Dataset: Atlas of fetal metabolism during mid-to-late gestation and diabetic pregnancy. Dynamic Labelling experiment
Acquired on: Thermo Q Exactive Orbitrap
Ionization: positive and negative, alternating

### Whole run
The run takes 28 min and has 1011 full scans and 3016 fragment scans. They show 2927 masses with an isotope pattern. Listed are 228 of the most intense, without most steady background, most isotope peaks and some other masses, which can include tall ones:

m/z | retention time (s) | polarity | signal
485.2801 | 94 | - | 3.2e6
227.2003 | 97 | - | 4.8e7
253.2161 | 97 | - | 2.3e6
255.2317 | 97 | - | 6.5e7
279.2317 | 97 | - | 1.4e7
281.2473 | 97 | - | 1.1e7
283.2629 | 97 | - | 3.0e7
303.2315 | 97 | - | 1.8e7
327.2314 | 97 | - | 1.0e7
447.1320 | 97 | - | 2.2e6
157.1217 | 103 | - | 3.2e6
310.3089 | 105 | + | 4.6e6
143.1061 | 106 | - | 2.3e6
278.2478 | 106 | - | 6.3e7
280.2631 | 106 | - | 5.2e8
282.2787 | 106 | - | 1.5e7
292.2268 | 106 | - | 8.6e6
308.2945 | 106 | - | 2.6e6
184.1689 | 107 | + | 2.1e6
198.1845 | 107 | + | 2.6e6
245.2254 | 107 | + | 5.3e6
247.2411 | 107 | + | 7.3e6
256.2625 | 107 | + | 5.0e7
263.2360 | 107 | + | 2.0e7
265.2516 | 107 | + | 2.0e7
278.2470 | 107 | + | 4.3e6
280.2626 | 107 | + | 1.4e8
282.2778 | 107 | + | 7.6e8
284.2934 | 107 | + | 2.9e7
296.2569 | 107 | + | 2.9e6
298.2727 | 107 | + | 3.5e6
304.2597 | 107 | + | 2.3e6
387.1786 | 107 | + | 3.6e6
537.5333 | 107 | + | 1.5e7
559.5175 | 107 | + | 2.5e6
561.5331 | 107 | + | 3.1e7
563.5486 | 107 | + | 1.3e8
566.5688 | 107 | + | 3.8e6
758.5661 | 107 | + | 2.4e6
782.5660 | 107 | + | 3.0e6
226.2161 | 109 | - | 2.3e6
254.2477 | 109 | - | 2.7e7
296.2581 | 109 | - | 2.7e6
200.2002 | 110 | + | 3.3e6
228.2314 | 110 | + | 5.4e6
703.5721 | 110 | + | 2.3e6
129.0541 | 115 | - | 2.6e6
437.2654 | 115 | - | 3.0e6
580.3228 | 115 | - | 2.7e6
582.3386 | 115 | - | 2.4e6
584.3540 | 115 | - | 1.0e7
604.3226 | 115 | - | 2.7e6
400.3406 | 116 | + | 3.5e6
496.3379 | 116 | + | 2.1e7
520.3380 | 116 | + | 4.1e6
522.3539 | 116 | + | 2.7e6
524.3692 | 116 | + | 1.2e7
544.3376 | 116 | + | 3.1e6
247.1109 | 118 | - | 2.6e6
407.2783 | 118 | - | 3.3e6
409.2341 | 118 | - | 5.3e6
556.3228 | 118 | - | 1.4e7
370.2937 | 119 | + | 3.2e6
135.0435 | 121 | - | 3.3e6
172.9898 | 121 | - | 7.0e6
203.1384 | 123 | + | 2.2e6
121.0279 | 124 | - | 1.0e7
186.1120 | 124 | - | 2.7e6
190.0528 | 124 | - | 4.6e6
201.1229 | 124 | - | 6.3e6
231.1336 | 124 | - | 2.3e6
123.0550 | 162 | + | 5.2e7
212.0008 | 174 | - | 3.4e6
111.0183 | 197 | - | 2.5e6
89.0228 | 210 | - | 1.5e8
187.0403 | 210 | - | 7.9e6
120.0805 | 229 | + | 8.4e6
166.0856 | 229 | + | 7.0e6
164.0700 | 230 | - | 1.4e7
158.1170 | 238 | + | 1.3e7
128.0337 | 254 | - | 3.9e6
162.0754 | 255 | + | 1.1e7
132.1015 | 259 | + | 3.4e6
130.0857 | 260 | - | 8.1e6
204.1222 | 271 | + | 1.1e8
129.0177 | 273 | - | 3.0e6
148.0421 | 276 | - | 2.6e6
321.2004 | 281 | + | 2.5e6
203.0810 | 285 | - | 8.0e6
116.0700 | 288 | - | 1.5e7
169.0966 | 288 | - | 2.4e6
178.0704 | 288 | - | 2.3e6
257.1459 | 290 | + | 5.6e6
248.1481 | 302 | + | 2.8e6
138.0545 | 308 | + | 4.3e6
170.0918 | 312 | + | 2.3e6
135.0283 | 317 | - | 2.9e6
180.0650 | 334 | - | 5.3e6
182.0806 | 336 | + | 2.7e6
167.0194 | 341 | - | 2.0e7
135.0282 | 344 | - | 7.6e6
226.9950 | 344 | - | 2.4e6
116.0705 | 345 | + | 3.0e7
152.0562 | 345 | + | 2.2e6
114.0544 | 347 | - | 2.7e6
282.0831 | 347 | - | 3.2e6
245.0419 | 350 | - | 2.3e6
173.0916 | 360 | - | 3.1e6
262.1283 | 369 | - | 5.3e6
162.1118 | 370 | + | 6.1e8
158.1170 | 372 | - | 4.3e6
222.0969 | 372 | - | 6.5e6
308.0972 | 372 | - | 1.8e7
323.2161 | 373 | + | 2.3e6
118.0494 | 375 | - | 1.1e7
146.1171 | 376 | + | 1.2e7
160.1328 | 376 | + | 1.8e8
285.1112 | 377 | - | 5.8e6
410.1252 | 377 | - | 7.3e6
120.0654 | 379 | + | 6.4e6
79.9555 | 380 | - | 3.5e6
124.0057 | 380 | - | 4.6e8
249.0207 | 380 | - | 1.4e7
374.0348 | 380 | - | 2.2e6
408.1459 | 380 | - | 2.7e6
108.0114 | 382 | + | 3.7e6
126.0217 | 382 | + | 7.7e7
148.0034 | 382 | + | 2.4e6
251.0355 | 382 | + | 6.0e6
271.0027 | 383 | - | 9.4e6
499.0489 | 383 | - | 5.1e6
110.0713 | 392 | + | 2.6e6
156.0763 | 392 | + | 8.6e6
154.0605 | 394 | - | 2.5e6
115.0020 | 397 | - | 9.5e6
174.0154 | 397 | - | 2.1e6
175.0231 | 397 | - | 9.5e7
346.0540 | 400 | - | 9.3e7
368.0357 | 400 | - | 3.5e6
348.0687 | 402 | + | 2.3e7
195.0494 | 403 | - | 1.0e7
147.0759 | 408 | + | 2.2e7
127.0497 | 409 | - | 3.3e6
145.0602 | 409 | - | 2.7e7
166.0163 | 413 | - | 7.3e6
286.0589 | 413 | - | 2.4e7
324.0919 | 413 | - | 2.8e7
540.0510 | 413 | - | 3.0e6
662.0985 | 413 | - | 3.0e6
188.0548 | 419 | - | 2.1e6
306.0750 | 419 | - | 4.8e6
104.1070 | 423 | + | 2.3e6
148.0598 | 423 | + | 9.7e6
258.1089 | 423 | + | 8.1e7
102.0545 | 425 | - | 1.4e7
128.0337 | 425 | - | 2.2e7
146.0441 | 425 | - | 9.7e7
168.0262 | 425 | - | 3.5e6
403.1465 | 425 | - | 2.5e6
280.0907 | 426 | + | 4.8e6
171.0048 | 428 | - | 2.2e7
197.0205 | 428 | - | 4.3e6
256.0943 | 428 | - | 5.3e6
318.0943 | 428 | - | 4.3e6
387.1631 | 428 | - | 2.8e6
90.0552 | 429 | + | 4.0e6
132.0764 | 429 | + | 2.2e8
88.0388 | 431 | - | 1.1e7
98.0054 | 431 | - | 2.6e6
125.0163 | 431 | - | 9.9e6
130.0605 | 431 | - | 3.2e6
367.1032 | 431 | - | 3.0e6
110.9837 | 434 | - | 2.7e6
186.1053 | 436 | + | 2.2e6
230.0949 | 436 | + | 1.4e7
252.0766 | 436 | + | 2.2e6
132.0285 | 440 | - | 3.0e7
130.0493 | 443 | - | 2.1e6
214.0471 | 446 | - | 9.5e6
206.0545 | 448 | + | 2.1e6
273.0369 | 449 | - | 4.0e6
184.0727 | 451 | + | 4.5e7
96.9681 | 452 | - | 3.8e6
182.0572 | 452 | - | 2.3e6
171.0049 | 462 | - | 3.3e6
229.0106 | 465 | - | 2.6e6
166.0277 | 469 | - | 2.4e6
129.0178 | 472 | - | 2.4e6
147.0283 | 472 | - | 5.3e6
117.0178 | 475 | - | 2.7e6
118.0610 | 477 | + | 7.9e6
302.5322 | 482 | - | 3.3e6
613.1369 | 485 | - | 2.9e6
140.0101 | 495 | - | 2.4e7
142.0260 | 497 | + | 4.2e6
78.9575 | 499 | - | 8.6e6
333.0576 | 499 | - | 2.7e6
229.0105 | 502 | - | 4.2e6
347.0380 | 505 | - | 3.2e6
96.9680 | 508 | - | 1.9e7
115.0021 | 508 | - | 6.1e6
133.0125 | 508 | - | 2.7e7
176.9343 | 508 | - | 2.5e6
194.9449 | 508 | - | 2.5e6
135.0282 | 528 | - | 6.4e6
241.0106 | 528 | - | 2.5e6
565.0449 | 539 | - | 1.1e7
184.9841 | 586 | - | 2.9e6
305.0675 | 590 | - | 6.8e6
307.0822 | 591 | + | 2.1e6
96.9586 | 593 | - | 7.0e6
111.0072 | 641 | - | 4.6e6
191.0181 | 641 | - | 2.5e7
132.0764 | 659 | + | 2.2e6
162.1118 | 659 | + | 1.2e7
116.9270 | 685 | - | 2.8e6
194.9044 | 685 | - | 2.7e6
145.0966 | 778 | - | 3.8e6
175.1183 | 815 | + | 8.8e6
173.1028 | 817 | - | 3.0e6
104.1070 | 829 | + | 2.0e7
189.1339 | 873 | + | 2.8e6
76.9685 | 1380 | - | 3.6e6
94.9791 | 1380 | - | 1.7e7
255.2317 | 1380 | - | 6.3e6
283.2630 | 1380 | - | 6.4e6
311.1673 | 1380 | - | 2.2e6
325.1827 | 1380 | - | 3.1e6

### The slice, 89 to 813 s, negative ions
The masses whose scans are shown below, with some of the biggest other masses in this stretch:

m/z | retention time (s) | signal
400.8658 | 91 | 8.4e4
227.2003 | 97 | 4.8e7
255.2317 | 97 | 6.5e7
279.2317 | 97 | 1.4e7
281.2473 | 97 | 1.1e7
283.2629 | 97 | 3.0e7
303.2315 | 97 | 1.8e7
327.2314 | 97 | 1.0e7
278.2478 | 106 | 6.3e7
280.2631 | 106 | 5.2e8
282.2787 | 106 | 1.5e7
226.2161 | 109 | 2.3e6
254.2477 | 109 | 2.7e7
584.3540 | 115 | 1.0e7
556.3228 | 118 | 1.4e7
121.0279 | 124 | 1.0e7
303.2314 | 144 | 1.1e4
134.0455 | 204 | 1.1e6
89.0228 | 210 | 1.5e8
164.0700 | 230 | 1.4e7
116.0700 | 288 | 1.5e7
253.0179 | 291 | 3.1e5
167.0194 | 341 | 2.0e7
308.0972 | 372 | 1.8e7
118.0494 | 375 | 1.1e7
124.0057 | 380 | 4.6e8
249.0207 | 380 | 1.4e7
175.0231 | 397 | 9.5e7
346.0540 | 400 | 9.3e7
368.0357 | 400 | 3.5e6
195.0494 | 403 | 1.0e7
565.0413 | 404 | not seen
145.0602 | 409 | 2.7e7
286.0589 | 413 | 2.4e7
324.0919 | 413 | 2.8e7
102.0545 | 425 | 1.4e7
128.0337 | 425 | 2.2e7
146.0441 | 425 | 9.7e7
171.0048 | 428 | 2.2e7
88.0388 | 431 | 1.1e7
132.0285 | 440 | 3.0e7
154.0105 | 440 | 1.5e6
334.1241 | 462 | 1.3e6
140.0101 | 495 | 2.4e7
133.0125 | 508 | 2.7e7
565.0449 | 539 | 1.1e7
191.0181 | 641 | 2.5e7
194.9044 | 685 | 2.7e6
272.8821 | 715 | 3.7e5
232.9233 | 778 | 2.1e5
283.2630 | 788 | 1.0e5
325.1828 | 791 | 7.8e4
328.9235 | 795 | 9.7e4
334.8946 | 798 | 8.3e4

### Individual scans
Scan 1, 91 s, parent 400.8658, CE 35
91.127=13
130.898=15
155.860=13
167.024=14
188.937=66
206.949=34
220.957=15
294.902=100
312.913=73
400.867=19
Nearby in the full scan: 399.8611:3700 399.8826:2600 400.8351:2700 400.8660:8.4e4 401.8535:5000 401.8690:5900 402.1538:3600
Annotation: Reads as inorganic or metal-containing ion.

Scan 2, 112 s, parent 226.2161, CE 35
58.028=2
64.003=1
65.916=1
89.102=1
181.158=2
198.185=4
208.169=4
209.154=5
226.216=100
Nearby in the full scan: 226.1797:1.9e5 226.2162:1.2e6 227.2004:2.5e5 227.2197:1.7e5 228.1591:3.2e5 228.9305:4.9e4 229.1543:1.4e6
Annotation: Precursor loses C2H4 to 198.185, C2H7N to 181.158. No formula scored well. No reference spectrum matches.

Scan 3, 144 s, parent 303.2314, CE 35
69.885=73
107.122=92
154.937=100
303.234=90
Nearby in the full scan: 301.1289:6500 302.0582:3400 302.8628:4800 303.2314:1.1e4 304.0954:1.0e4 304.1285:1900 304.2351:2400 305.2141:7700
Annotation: Ion formula probably C20H31O2-. Much of the strong signal is not assigned to this ion.

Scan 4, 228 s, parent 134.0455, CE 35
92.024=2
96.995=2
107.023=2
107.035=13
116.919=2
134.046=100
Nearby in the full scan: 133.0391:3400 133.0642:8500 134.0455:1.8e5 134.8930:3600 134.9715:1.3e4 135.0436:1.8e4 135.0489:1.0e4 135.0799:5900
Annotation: Precursor loses HCN to 107.035. By mass alone: 107.035 C3H7O4-. Ranked ion formulas (unconfirmed): C4H8NO4- 0.56. The first would be C4H9NO4 as [M-H]-. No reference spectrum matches.

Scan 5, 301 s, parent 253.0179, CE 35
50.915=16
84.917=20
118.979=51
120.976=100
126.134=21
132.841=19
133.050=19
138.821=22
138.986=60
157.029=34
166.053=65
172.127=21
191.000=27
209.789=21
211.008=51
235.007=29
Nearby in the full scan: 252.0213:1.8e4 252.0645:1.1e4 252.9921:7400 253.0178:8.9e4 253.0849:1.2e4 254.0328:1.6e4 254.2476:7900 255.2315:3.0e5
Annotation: Precursor loses H2O to 235.007, C2H2O to 211.008, C5H8O4 to 120.976. No formula scored well. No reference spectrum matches.

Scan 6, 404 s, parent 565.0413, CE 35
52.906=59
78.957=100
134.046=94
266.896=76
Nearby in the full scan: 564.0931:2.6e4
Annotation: Reads as inorganic or metal-containing ion.

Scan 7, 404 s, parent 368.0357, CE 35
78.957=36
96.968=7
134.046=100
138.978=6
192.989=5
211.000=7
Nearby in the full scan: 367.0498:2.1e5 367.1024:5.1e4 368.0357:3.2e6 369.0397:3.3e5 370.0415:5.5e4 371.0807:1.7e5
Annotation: [M+Na-2H]- of C10H14N5O7P, probably adenosine 5'-monophosphate, Nc1ncnc2c1ncn2C1OC(COP(=O)(O)O)C(O)C1O. Likely class: Purine nucleotides. Another ion of the same compound would help confirm this.

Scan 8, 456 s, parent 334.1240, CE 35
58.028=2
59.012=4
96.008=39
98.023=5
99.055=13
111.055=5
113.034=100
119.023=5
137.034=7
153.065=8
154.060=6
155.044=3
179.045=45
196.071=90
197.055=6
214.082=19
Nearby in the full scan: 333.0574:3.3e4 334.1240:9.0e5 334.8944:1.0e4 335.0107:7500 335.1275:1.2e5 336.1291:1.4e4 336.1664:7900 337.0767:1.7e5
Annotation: No formula scored well. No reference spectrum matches.

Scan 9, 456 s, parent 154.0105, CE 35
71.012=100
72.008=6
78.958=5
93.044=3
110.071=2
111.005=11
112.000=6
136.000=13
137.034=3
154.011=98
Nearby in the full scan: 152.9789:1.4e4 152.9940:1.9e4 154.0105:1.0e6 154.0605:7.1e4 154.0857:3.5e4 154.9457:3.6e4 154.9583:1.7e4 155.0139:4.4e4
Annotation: Precursor loses H2O to 136.000, HNCO to 111.005. No formula scored well. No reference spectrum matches.

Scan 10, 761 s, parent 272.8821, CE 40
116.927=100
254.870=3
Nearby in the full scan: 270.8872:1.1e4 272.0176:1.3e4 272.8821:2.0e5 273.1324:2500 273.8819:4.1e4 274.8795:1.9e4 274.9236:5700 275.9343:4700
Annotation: Reads as inorganic or metal-containing ion. This scan alone may not settle the call.

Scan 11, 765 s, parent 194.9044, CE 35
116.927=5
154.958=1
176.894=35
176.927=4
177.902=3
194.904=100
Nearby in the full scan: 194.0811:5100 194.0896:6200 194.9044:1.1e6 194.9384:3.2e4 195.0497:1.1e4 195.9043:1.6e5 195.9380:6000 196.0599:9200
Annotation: Reads as inorganic or metal-containing ion.

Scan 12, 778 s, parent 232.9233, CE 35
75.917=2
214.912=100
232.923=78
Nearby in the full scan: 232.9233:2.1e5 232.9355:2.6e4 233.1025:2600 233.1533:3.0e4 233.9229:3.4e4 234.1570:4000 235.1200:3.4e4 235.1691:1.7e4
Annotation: Reads as inorganic or metal-containing ion.

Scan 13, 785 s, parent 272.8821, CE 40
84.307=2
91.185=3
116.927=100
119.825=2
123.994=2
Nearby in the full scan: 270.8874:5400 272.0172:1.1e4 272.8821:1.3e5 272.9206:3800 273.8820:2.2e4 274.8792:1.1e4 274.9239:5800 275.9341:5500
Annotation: Reads as inorganic or metal-containing ion. This scan alone may not settle the call.

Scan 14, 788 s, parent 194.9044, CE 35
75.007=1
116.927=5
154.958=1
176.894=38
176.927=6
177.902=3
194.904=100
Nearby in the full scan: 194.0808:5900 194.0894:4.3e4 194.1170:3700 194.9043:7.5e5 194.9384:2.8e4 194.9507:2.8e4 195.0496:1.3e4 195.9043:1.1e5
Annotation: Reads as inorganic or metal-containing ion.

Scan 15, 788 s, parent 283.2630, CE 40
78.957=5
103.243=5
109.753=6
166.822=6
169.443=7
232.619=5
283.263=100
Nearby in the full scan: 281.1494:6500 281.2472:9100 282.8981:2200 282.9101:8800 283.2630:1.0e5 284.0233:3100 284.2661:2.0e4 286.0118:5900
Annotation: Composition C18H35O2-; not identified further. This scan alone may not settle the call.

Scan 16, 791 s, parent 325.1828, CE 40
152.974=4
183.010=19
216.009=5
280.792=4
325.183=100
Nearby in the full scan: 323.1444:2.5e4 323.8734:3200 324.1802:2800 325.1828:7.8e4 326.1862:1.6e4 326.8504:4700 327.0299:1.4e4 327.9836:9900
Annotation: Ion formula probably C18H29O3S-.

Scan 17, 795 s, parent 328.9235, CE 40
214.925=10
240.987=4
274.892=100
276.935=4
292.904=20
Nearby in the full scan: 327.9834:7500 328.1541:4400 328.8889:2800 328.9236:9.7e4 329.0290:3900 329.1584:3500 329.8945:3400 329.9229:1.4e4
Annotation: Reads as inorganic or metal-containing ion.

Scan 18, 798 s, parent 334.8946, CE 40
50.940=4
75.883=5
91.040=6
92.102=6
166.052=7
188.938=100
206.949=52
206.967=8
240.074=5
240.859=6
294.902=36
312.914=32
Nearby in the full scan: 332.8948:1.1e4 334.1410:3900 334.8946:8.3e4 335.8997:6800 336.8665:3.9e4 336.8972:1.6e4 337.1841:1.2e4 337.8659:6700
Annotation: Reads as inorganic or metal-containing ion.

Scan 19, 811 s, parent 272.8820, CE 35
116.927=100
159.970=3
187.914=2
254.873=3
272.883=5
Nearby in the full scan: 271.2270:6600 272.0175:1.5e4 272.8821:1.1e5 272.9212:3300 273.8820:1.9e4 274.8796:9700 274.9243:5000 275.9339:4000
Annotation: Reads as inorganic or metal-containing ion.

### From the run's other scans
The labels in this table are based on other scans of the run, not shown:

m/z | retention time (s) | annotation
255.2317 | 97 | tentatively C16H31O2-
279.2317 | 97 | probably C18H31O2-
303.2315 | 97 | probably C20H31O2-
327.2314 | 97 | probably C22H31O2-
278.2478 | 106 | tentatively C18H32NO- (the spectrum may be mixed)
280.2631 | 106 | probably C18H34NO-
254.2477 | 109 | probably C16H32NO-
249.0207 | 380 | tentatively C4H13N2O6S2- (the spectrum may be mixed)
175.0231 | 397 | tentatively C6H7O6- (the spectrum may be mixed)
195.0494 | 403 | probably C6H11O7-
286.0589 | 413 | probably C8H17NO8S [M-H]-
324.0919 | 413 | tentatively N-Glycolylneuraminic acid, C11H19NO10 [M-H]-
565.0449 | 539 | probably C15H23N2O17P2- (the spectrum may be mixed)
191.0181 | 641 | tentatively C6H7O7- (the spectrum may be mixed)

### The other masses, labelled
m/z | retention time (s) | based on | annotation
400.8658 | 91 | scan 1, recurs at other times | probably an inorganic or metal-containing ion (perhaps background, or a peak's tail)
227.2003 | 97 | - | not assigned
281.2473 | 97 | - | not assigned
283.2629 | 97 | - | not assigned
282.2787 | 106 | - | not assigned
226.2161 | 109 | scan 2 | not assigned
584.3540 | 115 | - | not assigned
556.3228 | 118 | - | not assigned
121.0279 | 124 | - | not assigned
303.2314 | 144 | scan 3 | tentatively C20H31O2- (the spectrum may be mixed)
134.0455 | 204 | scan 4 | not assigned
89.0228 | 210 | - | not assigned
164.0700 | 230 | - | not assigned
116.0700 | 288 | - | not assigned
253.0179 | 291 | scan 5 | not assigned
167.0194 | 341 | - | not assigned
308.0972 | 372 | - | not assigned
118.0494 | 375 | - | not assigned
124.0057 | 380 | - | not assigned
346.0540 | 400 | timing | probably [M-H]- of the molecule that gives 368.0357 (likely adenosine 5'-monophosphate)
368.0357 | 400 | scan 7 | likely adenosine 5'-monophosphate, C10H14N5O7P [M+Na-2H]-
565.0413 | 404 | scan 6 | probably an inorganic or metal-containing ion (not in the survey scan, so doubtful)
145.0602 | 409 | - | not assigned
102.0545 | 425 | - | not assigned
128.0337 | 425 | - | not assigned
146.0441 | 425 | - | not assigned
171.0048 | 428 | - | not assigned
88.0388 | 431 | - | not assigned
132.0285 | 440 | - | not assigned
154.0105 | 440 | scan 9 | not assigned
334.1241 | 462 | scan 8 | not assigned
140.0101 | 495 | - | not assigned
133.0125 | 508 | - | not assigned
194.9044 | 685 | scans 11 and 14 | probably an inorganic or metal-containing ion
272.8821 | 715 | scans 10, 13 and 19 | probably an inorganic or metal-containing ion
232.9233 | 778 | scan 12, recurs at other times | probably an inorganic or metal-containing ion (perhaps background, or a peak's tail)
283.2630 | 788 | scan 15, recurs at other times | probably C18H35O2- (perhaps background, or a peak's tail)
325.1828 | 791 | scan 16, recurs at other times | tentatively C18H29O3S- (perhaps background, or a peak's tail)
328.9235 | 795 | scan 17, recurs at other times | probably an inorganic or metal-containing ion (perhaps background, or a peak's tail)
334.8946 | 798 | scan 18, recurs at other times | probably an inorganic or metal-containing ion (perhaps background, or a peak's tail)

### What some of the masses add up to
- At 400 s, 2 masses probably come from one molecule, likely adenosine 5'-monophosphate (C10H14N5O7P): 368.0357 [M+Na-2H]- and 346.0540 [M-H]-.